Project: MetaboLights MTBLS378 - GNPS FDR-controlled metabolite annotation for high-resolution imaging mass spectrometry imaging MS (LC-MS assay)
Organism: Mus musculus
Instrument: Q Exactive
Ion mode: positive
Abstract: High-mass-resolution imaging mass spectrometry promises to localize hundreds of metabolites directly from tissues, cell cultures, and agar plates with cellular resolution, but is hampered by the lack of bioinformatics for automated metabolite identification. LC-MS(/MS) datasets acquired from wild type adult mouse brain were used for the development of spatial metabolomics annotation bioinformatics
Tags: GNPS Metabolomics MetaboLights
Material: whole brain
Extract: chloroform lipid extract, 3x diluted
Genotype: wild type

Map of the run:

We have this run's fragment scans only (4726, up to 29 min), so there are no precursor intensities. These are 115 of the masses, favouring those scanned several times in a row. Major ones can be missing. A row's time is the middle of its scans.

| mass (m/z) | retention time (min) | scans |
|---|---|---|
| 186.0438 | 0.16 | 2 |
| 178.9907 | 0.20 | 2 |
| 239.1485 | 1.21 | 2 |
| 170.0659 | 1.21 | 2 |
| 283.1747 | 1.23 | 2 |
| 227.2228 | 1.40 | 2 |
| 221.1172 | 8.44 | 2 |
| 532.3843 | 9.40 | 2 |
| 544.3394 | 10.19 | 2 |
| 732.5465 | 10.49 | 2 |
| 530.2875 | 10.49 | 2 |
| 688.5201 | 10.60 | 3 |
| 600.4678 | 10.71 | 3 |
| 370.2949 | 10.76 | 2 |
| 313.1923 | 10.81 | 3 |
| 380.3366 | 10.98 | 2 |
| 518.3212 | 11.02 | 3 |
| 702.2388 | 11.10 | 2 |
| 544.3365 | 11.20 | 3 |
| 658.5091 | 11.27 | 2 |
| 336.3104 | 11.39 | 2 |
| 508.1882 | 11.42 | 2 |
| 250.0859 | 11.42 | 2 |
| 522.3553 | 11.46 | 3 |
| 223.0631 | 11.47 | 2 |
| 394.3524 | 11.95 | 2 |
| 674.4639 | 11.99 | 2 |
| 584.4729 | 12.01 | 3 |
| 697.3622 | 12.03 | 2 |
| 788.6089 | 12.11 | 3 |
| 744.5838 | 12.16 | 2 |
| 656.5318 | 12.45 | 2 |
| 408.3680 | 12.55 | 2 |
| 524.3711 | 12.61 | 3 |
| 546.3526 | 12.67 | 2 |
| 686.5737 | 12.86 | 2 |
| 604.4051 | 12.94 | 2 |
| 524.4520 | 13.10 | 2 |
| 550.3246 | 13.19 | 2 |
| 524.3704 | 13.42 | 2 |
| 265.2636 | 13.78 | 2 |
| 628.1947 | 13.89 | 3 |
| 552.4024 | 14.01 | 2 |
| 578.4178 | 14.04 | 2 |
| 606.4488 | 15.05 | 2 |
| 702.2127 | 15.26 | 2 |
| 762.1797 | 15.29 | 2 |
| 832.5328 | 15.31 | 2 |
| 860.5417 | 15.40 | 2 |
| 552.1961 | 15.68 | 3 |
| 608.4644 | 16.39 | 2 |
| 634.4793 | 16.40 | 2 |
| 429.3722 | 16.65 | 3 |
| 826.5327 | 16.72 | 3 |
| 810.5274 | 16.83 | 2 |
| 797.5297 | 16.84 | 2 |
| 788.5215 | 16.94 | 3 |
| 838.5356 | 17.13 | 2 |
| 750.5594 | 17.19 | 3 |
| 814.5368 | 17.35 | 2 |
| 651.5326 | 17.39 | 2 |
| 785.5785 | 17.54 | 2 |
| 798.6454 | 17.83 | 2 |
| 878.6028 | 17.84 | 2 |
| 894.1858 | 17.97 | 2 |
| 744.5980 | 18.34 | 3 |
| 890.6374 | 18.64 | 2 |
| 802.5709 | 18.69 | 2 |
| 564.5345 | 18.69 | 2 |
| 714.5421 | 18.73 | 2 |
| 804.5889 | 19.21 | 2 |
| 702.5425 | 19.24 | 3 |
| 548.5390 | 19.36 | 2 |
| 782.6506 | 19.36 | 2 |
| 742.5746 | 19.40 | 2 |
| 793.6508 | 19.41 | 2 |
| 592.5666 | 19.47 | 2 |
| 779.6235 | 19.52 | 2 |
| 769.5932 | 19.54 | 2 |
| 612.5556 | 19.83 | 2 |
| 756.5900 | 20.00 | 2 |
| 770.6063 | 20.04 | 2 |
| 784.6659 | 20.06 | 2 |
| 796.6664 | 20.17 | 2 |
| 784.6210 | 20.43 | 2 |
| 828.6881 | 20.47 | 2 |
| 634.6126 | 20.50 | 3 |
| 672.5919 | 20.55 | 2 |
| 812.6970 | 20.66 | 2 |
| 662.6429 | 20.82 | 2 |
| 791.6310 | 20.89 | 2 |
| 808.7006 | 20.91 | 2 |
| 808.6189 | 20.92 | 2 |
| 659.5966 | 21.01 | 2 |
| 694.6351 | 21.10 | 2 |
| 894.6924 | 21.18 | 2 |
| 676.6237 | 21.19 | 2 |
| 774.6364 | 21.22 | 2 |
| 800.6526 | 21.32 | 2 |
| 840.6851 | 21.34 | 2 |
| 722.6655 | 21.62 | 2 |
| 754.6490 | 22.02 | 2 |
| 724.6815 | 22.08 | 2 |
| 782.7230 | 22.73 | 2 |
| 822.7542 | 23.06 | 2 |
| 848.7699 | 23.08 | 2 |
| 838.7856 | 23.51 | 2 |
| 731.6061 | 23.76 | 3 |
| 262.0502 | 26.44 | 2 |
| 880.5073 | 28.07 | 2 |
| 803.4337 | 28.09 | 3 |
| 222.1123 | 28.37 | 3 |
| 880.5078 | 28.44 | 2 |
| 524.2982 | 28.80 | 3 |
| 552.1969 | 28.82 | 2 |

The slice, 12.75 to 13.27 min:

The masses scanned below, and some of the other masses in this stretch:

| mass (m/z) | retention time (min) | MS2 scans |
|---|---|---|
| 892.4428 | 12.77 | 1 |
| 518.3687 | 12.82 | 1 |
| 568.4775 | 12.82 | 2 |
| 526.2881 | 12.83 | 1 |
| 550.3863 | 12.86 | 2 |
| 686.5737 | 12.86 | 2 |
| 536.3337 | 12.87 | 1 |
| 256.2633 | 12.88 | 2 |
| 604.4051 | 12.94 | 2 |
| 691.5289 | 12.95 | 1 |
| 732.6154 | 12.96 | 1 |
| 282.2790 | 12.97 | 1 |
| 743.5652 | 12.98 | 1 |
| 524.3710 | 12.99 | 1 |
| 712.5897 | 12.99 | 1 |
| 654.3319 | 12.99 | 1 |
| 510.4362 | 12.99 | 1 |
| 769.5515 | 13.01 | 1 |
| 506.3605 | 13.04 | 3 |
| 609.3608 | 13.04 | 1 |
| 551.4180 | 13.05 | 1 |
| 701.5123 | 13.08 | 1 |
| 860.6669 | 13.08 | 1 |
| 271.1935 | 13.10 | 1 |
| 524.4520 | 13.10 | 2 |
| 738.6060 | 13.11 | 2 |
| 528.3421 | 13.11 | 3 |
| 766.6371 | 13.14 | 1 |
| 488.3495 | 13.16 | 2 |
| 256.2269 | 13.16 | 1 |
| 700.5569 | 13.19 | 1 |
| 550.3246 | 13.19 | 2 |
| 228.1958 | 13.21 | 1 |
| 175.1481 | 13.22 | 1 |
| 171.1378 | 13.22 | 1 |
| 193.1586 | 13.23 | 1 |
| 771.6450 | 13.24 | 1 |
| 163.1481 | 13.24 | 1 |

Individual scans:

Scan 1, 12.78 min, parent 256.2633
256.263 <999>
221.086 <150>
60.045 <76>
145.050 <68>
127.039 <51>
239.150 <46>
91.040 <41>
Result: Tentative composition C16H34NO+.

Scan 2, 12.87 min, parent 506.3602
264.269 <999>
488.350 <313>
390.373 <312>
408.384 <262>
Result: Probably CerP 26:1;O2, C26H52NO6P, as [M+H]+. Confidence 0.80.
Peak assignments: 264.269 = C18H34N+; 408.384 = C26H50NO2+ loss of H3PO4; 488.350 = C26H51NO5P+ loss of H2O

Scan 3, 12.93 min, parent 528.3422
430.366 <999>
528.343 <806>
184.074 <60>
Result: Probably CerP 26:1;O2, C26H52NO6P, as [M+Na]+. Another ion of the same compound would help confirm this. Confidence 0.75.
Peak assignments: 430.366 = C26H49NNaO2+ loss of H3PO4; 528.343 = C26H52NNaO6P+ precursor

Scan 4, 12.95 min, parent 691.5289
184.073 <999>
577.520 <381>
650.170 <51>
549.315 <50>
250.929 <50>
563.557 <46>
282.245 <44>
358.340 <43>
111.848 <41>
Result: Tentative formulas, best first: C45H71O5+, score 0.24.

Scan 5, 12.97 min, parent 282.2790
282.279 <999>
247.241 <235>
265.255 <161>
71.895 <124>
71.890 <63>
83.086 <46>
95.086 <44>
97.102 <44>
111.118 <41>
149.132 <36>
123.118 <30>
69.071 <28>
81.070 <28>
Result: Ion formula C18H36NO+; adduct and structure open. Confidence 1.00.
Peak assignments: 69.071 = C5H9+; 81.070 = C6H9+; 83.086 = C6H11+ loss of C12H25NO; 95.086 = C7H11+ loss of C11H25NO; 97.102 = C7H13+ loss of C11H23NO; 111.118 = C8H15+ loss of C10H21NO; 123.118 = C9H15+ loss of C9H21NO; 149.132 = C11H17+; 247.241 = C18H31+ loss of H2O + NH3; 282.279 = C18H36NO+ precursor

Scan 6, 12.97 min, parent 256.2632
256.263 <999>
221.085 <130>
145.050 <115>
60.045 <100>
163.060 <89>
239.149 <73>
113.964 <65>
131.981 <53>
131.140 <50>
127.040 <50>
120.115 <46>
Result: Tentative composition C16H34NO+. A better scan would help confirm this.

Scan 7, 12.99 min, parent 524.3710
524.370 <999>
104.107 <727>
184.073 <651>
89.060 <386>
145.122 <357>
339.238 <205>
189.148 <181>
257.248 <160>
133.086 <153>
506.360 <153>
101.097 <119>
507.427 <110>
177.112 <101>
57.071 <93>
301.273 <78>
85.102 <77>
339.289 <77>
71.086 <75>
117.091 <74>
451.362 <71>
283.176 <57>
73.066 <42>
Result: LPC 18:0, C26H54NO7P, [M+H]+; lysophosphatidylcholine by its class-specific fragments.
Peak assignments: 57.071 = C4H9+; 71.086 = C5H11+; 73.066 = C4H9O+; 85.102 = C6H13+; 101.097 = C6H13O+; 104.107 = C5H14NO+; 117.091 = C6H13O2+; 145.122 = C8H17O2+; 189.148 = C10H21O3+; 257.248 = C16H33O2+; 301.273 = C18H37O3+; 339.289 = C21H39O3+; 506.360 = C26H53NO6P+ loss of H2O; 524.370 = C26H55NO7P+ precursor

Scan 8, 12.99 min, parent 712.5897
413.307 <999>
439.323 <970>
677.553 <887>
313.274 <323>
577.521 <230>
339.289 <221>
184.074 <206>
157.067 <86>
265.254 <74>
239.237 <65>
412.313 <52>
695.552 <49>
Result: DG 18:1_24:6, C45H74O5, [M+NH4]+; diacylglycerol by its class-specific fragments. Double-bond positions are not determined.
Peak assignments: 239.237 = C16H31O+; 265.254 = C18H33O+; 313.274 = C19H37O3+; 339.289 = C21H39O3+; 577.521 = C37H69O4+ loss of C8H9NO; 677.553 = C45H73O4+ loss of H2O + NH3

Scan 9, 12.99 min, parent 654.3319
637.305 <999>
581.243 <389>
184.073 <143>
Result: C33H54NO8P2+; most likely C33H50O8P2 as [M+NH4]+. No structure assigned. A better scan would help confirm this. Confidence 0.75.
Peak assignments: 581.243 = C29H43O8P2+ loss of C4H11N; 637.305 = C33H51O8P2+ loss of NH3
Ranked candidates for C33H50O8P2 [M+NH4]+: 32% CC(C)(C)c1ccc(OP2(=O)OCC3(CO2)COP(=O)(Oc2ccc(C(C)(C)C)cc2C(C)(C)C)OC3)c(C(C)(C)C)c1; 4% CC(C)(C)c1cccc(C(C)(C)C)c1OP1(=O)OCC2(CO1)COP(=O)(Oc1c(C(C)(C)C)cccc1C(C)(C)C)OC2 (in silico); 64% none of these

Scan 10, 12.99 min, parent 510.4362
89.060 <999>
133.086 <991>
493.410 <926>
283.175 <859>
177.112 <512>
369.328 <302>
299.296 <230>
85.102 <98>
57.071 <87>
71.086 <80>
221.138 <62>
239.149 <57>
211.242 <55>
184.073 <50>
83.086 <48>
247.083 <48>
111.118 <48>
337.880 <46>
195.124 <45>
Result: C27H60NO7+; most likely C27H56O7 as [M+NH4]+. No structure assigned. Confidence 0.95.
Peak assignments: 71.086 = C5H11+; 83.086 = C6H11+; 85.102 = C6H13+; 211.242 = C15H31+; 239.149 = C10H23O6+; 283.175 = C12H27O7+; 493.410 = C27H57O7+ loss of NH3
Ranked candidates for C27H56O7 [M+NH4]+: 50% CCCCCCCCCCCCCCCOCCOCCOCCOCCOCCOCCO; 50% none of these

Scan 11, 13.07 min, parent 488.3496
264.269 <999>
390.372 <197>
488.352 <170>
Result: Probably CerP 26:1;O2, C26H52NO6P, as [M+H-H2O]+. Confidence 0.81.
Peak assignments: 264.269 = C18H34N+; 390.372 = C26H48NO+ loss of H3PO4; 488.352 = C26H51NO5P+ precursor

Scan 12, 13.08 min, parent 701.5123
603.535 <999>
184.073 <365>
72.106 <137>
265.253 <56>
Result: Tentative formulas, best first: C39H74O8P+, score 0.64. If right, neutral C39H73O8P, [M+H]+. Assuming C39H74O8P+: peaks explained: 603.535 C39H71O4+, 265.253 C18H33O+. Mass differences fit H3PO4 to 603.535.

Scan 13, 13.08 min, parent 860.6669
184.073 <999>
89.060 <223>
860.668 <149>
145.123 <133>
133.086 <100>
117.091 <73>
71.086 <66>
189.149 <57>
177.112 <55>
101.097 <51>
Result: Low-mass fragments fit 145.123 C8H17O2+, 133.086 C6H13O3+, 117.091 C6H13O2+, 101.097 C6H13O+, 89.060 C4H9O2+. Commonly read as 89.060 (polyethylene glycol unit), though other structures fit.

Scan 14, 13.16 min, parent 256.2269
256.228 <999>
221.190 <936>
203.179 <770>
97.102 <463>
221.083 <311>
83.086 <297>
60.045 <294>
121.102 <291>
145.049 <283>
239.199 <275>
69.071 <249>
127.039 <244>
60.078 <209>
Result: Ion formula C15H30NO2+; adduct and structure open. Confidence 0.99.
Peak assignments: 69.071 = C5H9+ loss of C10H21NO2; 83.086 = C6H11+ loss of C9H19NO2; 97.102 = C7H13+ loss of C8H17NO2; 121.102 = C9H13+; 203.179 = C15H23+ loss of 2 H2O + NH3; 221.190 = C15H25O+ loss of H2O + NH3; 256.228 = C15H30NO2+ precursor

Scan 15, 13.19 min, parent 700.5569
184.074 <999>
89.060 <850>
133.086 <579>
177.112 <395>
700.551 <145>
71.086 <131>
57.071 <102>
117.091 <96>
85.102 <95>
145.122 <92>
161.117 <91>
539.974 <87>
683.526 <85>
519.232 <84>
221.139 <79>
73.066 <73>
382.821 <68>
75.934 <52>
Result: Low-mass fragments fit 161.117 C8H17O3+, 145.122 C8H17O2+, 133.086 C6H13O3+, 117.091 C6H13O2+, 89.060 C4H9O2+, 85.102 C6H13+. Commonly read as 133.086 (polyethylene glycol unit), 89.060 (polyethylene glycol unit), though other structures fit.

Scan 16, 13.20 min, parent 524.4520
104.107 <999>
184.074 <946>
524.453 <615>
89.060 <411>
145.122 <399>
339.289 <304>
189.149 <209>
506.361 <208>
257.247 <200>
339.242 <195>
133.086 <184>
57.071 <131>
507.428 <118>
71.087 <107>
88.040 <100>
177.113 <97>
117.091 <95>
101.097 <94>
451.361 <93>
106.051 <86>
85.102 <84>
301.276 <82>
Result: Low-mass fragments fit 145.122 C8H17O2+, 133.086 C6H13O3+, 117.091 C6H13O2+, 104.107 C5H14NO+, 89.060 C4H9O2+, 88.040 C3H6NO2+. Commonly read as 133.086 (polyethylene glycol unit), 104.107 (choline), 89.060 (polyethylene glycol unit), though other structures fit.

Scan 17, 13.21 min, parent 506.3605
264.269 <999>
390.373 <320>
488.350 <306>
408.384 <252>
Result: Probably CerP 26:1;O2, C26H52NO6P, as [M+H]+. Confidence 0.80.
Peak assignments: 264.269 = C18H34N+; 408.384 = C26H50NO2+ loss of H3PO4; 488.350 = C26H51NO5P+ loss of H2O

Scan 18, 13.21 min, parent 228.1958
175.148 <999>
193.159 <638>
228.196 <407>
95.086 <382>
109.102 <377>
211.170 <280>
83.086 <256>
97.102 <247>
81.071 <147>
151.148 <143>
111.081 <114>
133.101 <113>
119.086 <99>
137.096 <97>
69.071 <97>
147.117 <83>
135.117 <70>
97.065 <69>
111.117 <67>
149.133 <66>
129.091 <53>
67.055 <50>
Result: Ion formula C13H26NO2+; adduct and structure open. Confidence 1.00.
Peak assignments: 67.055 = C5H7+ loss of C8H19NO2; 69.071 = C5H9+ loss of C8H17NO2; 81.071 = C6H9+ loss of C7H17NO2; 83.086 = C6H11+ loss of C7H15NO2; 95.086 = C7H11+ loss of C6H15NO2; 97.065 = C6H9O+ loss of C7H17NO; 97.102 = C7H13+ loss of C6H13NO2; 109.102 = C8H13+ loss of C5H13NO2; 111.081 = C7H11O+ loss of C6H15NO; 111.117 = C8H15+ loss of C5H11NO2; 119.086 = C9H11+; 129.091 = C7H13O2+ loss of C6H13N; 133.101 = C10H13+; 135.117 = C10H15+; 147.117 = C11H15+; 149.133 = C11H17+; 151.148 = C11H19+ loss of C2H7NO2; 175.148 = C13H19+ loss of 2 H2O + NH3; 193.159 = C13H21O+ loss of H2O + NH3; 211.170 = C13H23O2+ loss of NH3; 228.196 = C13H26NO2+ precursor

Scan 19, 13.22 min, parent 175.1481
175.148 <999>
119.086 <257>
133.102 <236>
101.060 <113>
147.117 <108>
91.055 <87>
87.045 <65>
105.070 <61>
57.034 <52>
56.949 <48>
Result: Ion formula C13H19+; adduct and structure open. Possibly formed in the source. Confidence 1.00.
Peak assignments: 91.055 = C7H7+ loss of C6H12; 105.070 = C8H9+ loss of C5H10; 119.086 = C9H11+ loss of C4H8; 133.102 = C10H13+ loss of C3H6; 147.117 = C11H15+ loss of C2H4; 175.148 = C13H19+ precursor

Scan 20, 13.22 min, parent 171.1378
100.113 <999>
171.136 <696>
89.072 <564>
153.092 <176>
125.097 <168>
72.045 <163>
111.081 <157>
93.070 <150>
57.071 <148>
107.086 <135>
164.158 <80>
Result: C10H19O2+; most likely C10H18O2 as [M+H]+. No structure assigned.

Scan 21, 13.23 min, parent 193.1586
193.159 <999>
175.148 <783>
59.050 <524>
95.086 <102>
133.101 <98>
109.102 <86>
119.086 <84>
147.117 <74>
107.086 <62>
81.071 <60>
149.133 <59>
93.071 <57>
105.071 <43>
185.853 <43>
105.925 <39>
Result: Ion formula C13H21O+; adduct and structure open. Possibly formed in the source. Confidence 0.99.
Peak assignments: 59.050 = C3H7O+ loss of C10H14; 81.071 = C6H9+ loss of C7H12O; 93.071 = C7H9+ loss of C6H12O; 95.086 = C7H11+ loss of C6H10O; 105.071 = C8H9+ loss of C5H12O; 107.086 = C8H11+ loss of C5H10O; 109.102 = C8H13+ loss of C5H8O; 119.086 = C9H11+ loss of C4H10O; 133.101 = C10H13+ loss of C3H8O; 147.117 = C11H15+ loss of C2H6O; 149.133 = C11H17+ loss of C2H4O; 175.148 = C13H19+ loss of H2O; 193.159 = C13H21O+ precursor

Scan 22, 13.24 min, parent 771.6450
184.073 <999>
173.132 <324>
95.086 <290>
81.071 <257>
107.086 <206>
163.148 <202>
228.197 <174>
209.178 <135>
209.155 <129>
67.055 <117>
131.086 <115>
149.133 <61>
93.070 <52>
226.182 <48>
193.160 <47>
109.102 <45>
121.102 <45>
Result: Low-mass fragments fit 173.132 C13H17+, 163.148 C12H19+, 149.133 C11H17+, 131.086 C10H11+, 107.086 C8H11+, 95.086 C7H11+, 93.070 C7H9+.

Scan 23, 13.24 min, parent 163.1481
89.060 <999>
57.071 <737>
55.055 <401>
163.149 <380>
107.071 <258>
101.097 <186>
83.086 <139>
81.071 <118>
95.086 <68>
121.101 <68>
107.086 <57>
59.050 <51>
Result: Tentative composition C12H19+. This spectrum alone may not be enough to confirm it.

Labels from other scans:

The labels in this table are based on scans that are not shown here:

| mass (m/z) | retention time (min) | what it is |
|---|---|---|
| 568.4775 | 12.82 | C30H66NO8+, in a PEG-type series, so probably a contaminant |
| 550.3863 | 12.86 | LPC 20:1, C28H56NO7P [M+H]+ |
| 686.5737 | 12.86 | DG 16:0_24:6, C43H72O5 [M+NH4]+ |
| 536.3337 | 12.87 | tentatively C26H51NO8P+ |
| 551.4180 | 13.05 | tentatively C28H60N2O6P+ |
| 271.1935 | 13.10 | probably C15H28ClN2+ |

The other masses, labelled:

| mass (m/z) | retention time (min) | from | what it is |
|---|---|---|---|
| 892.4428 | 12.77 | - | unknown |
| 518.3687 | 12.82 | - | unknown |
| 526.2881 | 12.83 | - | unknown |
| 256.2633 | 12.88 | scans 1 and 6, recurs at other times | tentatively C16H34NO+ (perhaps background, or a peak's tail) |
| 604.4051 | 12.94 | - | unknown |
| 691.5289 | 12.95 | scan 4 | unknown |
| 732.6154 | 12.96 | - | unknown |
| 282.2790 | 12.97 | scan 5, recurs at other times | C18H36NO+ (perhaps background, or a peak's tail) |
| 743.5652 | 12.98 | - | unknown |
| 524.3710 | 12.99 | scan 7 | LPC 18:0, C26H54NO7P [M+H]+ |
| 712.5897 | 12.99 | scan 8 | DG 18:1_24:6, C45H74O5 [M+NH4]+ |
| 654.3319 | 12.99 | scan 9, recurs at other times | probably C33H50O8P2 [M+NH4]+ (perhaps background, or a peak's tail) |
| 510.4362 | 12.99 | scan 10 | probably C27H56O7 [M+NH4]+ |
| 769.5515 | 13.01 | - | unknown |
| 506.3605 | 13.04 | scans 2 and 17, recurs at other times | likely CerP 26:1;O2, C26H52NO6P [M+H]+, often an added standard (perhaps background, or a peak's tail) |
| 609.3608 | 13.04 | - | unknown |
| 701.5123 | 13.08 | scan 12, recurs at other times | unknown (perhaps background, or a peak's tail) |
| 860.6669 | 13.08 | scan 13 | unknown |
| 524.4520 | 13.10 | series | likely a PEG-type polymer or detergent, one of a series 44.026 Da apart in neutral mass |
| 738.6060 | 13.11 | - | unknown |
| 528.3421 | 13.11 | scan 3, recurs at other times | likely CerP 26:1;O2, C26H52NO6P [M+Na]+, often an added standard (perhaps background, or a peak's tail) |
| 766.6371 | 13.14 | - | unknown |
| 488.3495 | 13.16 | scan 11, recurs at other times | likely CerP 26:1;O2, C26H52NO6P [M+H-H2O]+, often an added standard (perhaps background, or a peak's tail) |
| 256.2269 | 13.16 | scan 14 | C15H30NO2+ |
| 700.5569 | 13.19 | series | likely a PEG-type polymer or detergent, one of a series 44.026 Da apart in neutral mass |
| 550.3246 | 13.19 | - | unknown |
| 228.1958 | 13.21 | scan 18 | C13H26NO2+ |
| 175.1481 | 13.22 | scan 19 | C13H19+ |
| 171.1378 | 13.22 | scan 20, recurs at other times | probably C10H18O2 [M+H]+ (perhaps background, or a peak's tail) |
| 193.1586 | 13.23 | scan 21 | C13H21O+ |
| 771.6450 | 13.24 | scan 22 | unknown |
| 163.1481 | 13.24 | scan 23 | tentatively C12H19+ |